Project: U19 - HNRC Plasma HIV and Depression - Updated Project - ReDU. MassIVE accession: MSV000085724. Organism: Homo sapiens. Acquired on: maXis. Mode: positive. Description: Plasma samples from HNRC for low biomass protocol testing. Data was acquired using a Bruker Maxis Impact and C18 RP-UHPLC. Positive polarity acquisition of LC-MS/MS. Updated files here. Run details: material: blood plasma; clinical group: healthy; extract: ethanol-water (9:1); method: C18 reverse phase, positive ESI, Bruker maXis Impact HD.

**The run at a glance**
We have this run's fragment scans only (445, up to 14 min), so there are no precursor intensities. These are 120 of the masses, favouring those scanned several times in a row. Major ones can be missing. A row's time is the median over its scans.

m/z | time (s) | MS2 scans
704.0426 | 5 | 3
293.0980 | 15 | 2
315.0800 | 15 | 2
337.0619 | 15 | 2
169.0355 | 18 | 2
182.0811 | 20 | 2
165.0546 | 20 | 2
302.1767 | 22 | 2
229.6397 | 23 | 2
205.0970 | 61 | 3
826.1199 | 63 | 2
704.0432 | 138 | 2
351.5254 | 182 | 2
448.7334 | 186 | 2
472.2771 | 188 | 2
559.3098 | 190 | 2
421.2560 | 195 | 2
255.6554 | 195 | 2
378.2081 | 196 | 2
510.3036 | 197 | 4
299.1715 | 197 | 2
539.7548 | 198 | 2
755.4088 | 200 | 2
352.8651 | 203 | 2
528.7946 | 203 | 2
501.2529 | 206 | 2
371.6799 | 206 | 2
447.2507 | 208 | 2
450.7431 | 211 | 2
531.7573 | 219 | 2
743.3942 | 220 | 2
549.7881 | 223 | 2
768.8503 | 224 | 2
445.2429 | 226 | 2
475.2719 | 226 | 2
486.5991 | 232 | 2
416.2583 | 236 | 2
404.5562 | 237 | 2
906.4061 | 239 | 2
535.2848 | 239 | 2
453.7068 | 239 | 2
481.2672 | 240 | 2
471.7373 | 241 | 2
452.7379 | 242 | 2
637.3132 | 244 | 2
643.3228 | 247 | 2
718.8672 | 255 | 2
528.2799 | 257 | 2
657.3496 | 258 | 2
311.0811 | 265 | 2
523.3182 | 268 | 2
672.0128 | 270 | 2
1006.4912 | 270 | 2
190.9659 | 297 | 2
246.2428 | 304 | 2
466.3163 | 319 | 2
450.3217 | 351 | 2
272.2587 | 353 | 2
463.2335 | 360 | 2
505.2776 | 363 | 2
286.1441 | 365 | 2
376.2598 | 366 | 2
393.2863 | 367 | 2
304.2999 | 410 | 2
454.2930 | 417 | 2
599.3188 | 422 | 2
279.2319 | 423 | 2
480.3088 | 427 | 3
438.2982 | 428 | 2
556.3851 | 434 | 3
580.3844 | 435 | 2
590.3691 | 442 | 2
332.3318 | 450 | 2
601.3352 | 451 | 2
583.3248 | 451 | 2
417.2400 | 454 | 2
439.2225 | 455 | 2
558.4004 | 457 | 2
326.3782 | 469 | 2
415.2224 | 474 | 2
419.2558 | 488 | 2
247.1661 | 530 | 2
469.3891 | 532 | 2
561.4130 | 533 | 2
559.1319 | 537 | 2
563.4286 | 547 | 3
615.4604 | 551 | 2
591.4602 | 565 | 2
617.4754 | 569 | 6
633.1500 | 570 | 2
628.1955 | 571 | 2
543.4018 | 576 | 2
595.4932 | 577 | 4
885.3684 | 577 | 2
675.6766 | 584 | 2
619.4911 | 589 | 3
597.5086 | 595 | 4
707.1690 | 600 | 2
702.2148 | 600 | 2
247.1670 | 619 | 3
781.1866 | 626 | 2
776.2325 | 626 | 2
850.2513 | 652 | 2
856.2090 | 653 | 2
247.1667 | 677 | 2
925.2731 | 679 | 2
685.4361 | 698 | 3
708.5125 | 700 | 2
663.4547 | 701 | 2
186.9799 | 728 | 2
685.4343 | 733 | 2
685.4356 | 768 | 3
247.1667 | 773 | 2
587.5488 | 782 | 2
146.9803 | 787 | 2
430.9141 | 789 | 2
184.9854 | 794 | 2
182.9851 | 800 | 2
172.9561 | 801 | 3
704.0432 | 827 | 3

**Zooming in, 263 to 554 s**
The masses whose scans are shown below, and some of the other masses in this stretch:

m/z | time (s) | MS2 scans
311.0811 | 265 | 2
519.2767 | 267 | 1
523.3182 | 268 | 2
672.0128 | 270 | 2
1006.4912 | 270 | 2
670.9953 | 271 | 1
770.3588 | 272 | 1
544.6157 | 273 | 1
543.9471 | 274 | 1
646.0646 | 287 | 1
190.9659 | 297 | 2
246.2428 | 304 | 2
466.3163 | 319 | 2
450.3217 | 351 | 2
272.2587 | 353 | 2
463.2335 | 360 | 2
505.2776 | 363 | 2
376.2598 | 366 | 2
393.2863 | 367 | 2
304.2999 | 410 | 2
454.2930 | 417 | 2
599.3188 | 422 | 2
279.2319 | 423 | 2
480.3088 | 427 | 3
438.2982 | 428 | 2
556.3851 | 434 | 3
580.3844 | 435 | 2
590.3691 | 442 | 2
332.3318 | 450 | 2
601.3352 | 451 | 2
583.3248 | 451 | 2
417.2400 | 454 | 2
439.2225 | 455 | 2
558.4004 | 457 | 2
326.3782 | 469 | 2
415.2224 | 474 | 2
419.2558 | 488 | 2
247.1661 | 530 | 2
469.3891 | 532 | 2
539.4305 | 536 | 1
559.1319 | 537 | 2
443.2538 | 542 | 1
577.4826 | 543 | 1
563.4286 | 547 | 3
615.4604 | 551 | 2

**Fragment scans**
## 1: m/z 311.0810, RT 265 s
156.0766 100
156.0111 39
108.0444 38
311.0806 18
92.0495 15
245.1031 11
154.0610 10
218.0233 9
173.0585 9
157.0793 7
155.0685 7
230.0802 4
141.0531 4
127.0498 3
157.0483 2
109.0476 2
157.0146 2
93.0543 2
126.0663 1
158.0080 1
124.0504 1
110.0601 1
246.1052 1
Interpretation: [M+H]+ of C12H14N4O4S, probably Sulfadimethoxine, COc1cc(NS(=O)(=O)c2ccc(N)cc2)nc(OC)n1. (p = 0.79). Likely class: Benzene and substituted derivatives.
Fragment ions: 92.0495: C6H6N+ (*c1ccc(N)cc1) | 108.0444: C6H6NO+ | 154.0610: C6H8N3O2+ (*Nc1cc(OC)nc(OC)n1) | 156.0111: C6H6NO2S+ (*S(=O)(=O)c1ccc(N)cc1) | 156.0766: C6H10N3O2+ (*Nc1cc(OC)nc(OC)n1) | 218.0233: C6H8N3O4S+ (*S(=O)(=O)Nc1cc(OC)nc(OC)n1) | 245.1031: C12H13N4O2+ (loss of H2O2S) | 311.0806: C12H15N4O4S+ precursor
Ranked candidates for C12H14N4O4S [M+H]+: Sulfadimethoxine, COc1cc(NS(=O)(=O)c2ccc(N)cc2)nc(OC)n1 0.79 | sulphamoprine, COc1cc(OC)nc(NS(=O)(=O)c2ccc(N)cc2)n1 0.09 | Sulfadoxine, COc1ncnc(NS(=O)(=O)c2ccc(N)cc2)c1OC 0.05 | not listed 0.07

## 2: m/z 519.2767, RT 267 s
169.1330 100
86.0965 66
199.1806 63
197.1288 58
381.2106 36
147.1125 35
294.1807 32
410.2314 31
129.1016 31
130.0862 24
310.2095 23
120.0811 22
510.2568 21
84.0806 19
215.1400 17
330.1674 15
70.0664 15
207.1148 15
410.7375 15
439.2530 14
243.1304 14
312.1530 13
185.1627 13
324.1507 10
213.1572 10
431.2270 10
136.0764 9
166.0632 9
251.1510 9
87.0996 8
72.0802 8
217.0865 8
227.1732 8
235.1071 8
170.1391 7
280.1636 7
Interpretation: Low-mass fragments fit 147.1125 C6H15N2O2+, 130.0862 C6H12NO2+, 120.0811 C8H10N+, 86.0965 C5H12N+, 84.0806 C5H10N+, 72.0802 C4H10N+. Possible markers: 120.0811 (phenylalanine immonium), 86.0965 (leucine or isoleucine immonium), 84.0806 (lysine or pipecolate immonium).

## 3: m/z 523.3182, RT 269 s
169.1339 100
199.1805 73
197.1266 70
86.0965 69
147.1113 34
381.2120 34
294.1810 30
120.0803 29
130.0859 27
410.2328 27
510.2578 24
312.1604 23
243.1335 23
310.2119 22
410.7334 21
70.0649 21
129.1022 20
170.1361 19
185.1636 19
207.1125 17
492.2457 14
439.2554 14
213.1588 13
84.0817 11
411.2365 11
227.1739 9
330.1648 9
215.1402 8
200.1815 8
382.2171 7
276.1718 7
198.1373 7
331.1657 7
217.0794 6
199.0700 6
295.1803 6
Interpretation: Low-mass fragments fit 169.1339 C9H17N2O+, 130.0859 C6H12NO2+, 129.1022 C6H13N2O+, 120.0803 C8H10N+, 86.0965 C5H12N+, 70.0649 C4H8N+. Possible markers: 120.0803 (phenylalanine immonium), 86.0965 (leucine or isoleucine immonium), 70.0649 (proline immonium).

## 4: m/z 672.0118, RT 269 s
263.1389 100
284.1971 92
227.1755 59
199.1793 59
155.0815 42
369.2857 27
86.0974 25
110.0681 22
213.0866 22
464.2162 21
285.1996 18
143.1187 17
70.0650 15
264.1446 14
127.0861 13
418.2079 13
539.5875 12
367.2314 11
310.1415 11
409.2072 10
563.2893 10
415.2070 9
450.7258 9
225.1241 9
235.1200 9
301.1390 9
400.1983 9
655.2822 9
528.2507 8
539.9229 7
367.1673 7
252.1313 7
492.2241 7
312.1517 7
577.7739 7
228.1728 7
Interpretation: Low-mass fragments fit 155.0815 C7H11N2O2+, 70.0650 C4H8N+. Possible markers: 70.0650 (proline immonium).

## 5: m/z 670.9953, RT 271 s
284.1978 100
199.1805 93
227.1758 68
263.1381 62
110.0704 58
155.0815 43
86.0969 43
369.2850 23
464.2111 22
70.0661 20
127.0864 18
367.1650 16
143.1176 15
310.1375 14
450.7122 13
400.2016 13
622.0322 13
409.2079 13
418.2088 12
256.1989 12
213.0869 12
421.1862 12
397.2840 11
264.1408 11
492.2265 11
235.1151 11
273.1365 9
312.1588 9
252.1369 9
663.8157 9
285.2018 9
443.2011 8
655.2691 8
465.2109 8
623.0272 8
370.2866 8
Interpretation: Low-mass fragments fit 155.0815 C7H11N2O2+, 143.1176 C7H15N2O+, 127.0864 C6H11N2O+, 86.0969 C5H12N+. Possible markers: 86.0969 (leucine or isoleucine immonium).

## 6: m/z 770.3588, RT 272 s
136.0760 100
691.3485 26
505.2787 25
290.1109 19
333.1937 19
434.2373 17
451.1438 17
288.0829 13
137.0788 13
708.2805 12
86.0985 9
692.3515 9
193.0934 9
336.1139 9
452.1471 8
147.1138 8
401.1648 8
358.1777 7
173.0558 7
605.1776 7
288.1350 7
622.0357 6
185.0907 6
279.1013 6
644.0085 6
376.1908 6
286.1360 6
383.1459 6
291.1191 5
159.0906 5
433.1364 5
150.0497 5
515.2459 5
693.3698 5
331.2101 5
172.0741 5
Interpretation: Low-mass fragments fit 173.0558 C6H9N2O4+, 136.0760 C8H10NO+. Possible markers: 136.0760 (tyrosine immonium).

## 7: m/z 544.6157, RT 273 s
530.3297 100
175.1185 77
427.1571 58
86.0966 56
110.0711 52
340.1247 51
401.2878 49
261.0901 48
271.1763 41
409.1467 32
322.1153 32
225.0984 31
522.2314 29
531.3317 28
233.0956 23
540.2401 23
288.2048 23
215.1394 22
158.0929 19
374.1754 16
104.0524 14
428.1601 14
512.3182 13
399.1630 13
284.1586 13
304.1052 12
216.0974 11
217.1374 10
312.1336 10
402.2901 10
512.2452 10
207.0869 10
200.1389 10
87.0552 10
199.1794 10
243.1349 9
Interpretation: Low-mass fragments fit 110.0711 C5H8N3+, 87.0552 C3H7N2O+, 86.0966 C5H12N+. Possible markers: 110.0711 (histidine immonium), 86.0966 (leucine or isoleucine immonium).

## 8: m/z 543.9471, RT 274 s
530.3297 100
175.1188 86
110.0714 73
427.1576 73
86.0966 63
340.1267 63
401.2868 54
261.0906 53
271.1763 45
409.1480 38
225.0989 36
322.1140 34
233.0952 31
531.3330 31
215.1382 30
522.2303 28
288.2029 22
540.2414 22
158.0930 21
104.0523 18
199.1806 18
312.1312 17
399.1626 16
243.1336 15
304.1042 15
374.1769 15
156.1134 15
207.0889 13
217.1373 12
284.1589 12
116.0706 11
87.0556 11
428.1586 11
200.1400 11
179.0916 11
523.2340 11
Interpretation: Low-mass fragments fit 156.1134 C7H14N3O+, 116.0706 C5H10NO2+, 110.0714 C5H8N3+, 87.0556 C3H7N2O+, 86.0966 C5H12N+. Possible markers: 110.0714 (histidine immonium), 86.0966 (leucine or isoleucine immonium).

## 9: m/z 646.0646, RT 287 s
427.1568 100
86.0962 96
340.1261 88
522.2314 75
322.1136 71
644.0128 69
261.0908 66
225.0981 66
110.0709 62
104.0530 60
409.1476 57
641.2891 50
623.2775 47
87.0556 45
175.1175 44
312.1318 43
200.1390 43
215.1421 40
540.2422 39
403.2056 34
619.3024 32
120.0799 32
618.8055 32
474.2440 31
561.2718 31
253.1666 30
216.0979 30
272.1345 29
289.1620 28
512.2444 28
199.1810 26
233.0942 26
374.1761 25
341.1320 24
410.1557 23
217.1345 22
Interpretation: Low-mass fragments fit 110.0709 C5H8N3+, 87.0556 C3H7N2O+, 86.0962 C5H12N+. Possible markers: 110.0709 (histidine immonium), 86.0962 (leucine or isoleucine immonium).

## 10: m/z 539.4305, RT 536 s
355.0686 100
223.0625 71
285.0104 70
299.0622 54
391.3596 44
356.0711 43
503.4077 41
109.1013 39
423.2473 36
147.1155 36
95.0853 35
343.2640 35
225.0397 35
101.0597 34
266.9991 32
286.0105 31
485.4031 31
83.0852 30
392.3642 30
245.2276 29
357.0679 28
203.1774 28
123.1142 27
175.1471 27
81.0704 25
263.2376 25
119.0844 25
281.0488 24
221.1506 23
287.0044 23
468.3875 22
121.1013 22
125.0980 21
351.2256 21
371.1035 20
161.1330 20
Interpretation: Neutral losses: 2 H2O to 503.4077. Low-mass fragments fit 121.1013 C9H13+, 109.1013 C8H13+, 101.0597 C5H9O2+, 95.0853 C7H11+, 83.0852 C6H11+.

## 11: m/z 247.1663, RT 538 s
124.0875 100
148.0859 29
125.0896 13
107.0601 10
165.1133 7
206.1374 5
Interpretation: Ion formula probably C12H19N6+. (p = 0.74).
Fragment ions: 107.0601: C6H7N2+ | 124.0875: C6H10N3+ | 148.0859: C8H10N3+ (loss of C4H9N3) | 165.1133: C8H13N4+ (loss of C4H6N2)

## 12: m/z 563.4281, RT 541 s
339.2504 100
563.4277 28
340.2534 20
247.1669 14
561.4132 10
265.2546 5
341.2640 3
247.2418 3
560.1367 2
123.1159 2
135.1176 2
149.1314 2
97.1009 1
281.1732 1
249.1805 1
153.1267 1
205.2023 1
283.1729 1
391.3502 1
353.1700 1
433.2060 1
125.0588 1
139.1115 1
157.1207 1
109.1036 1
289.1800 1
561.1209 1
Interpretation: Ion formula probably C32H60NaO6+. (p = 0.59).
Fragment ions: 247.1669: C14H24NaO2+ | 339.2504: C18H36NaO4+ | 563.4277: C32H60NaO6+ precursor

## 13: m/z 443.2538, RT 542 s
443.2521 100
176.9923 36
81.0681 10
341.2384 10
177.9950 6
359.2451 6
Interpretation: Ion formula probably C21H41NaO6P+. A better scan would help confirm this. (p = 0.63).
Fragment ions: 176.9923: C3H7NaO5P+ | 443.2521: C21H41NaO6P+ precursor

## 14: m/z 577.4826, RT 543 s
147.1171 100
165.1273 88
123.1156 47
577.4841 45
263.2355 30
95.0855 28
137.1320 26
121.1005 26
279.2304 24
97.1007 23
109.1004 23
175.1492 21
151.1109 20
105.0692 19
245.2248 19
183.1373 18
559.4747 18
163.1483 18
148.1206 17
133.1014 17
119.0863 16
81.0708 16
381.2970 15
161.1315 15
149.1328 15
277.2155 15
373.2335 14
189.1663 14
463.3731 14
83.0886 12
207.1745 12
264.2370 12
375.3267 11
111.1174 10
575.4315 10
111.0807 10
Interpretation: Ion formula probably C36H65O5+. This spectrum alone may not be enough to confirm it. (p = 0.64).
Fragment ions: 95.0855: C7H11+ | 97.1007: C7H13+ | 105.0692: C8H9+ | 109.1004: C8H13+ | 111.0807: C7H11O+ | 111.1174: C8H15+ | 119.0863: C9H11+ | 121.1005: C9H13+ | 133.1014: C10H13+ | 137.1320: C10H17+ | 147.1171: C11H15+ | 149.1328: C11H17+ | 151.1109: C10H15O+ | 161.1315: C12H17+ | 163.1483: C12H19+ | 165.1273: C11H17O+ | 183.1373: C11H19O2+ | 207.1745: C14H23O+ | 277.2155: C18H29O2+ | 375.3267: C25H43O2+ | 577.4841: C36H65O5+ precursor

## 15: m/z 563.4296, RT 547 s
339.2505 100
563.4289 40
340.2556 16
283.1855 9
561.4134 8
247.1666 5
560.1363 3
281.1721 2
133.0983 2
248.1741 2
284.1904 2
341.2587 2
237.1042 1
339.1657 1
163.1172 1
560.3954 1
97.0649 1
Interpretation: Ion formula probably C32H60NaO6+. (p = 0.59).
Fragment ions: 247.1666: C14H24NaO2+ | 339.2505: C18H36NaO4+ | 563.4289: C32H60NaO6+ precursor

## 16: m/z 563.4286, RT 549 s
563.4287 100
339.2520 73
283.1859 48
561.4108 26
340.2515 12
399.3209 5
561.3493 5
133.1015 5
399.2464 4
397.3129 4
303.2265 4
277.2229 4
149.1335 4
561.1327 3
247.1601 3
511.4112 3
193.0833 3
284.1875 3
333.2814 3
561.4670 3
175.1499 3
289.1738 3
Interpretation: Ion formula probably C32H60NaO6+. A better scan would help confirm this.

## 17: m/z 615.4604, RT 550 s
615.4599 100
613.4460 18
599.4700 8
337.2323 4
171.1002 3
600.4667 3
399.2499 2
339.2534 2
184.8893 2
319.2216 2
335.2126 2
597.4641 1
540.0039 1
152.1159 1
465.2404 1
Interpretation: Ion formula probably C36H64NaO6+. A better scan would help confirm this.

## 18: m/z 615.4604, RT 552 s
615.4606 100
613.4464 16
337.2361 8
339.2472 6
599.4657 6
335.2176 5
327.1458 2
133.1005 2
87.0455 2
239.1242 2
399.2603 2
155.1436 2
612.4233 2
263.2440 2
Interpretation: Likely formula C36H64O6 ([M+Na]+, ion C36H64NaO6+).

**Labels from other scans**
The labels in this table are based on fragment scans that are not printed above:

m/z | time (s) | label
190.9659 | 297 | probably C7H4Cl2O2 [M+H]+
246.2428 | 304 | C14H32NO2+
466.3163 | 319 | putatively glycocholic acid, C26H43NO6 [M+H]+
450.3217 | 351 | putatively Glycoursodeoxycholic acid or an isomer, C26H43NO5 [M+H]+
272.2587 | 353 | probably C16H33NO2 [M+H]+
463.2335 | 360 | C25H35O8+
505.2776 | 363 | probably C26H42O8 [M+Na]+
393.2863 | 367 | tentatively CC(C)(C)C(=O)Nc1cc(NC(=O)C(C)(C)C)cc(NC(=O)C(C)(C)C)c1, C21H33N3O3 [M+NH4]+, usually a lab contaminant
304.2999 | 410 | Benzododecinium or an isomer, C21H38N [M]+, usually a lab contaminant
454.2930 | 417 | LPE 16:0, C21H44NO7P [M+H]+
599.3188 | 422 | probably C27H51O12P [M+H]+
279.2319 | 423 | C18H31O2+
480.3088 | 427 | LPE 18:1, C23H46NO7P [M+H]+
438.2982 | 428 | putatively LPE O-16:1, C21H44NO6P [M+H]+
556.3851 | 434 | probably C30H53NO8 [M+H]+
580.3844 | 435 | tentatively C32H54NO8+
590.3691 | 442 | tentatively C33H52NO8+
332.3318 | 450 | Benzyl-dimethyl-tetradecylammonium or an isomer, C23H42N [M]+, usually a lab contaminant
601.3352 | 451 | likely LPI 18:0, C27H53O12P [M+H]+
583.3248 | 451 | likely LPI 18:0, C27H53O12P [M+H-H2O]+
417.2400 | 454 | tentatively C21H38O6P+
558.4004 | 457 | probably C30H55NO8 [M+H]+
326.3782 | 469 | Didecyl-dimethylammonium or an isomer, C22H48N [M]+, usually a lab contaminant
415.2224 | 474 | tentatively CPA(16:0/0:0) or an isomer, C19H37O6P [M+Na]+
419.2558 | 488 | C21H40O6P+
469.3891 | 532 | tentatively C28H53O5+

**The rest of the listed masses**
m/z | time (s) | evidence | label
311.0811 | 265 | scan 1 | likely Sulfadimethoxine, C12H14N4O4S [M+H]+, often an added standard
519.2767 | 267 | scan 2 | unknown
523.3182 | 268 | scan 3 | unknown
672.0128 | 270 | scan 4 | unknown
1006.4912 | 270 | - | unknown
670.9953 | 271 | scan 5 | unknown
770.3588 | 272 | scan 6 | unknown
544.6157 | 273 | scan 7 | unknown
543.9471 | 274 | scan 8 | unknown
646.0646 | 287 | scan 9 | unknown
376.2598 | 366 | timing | probably [M+H]+ of the molecule that gives 393.2863 (C21H33N3O3), usually a lab contaminant
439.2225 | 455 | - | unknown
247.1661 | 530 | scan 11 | tentatively C12H19N6+
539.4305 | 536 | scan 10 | unknown
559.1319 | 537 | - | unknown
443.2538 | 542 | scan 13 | tentatively C21H41NaO6P+
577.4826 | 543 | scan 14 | tentatively C36H65O5+
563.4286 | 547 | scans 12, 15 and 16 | tentatively C32H60NaO6+
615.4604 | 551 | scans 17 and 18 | probably C36H64O6 [M+Na]+

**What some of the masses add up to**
- At 367 s, 2 masses probably come from one molecule, tentatively CC(C)(C)C(=O)Nc1cc(NC(=O)C(C)(C)C)cc(NC(=O)C(C)(C)C)c1 (C21H33N3O3), usually a lab contaminant: 393.2863 [M+NH4]+ and 376.2598 [M+H]+.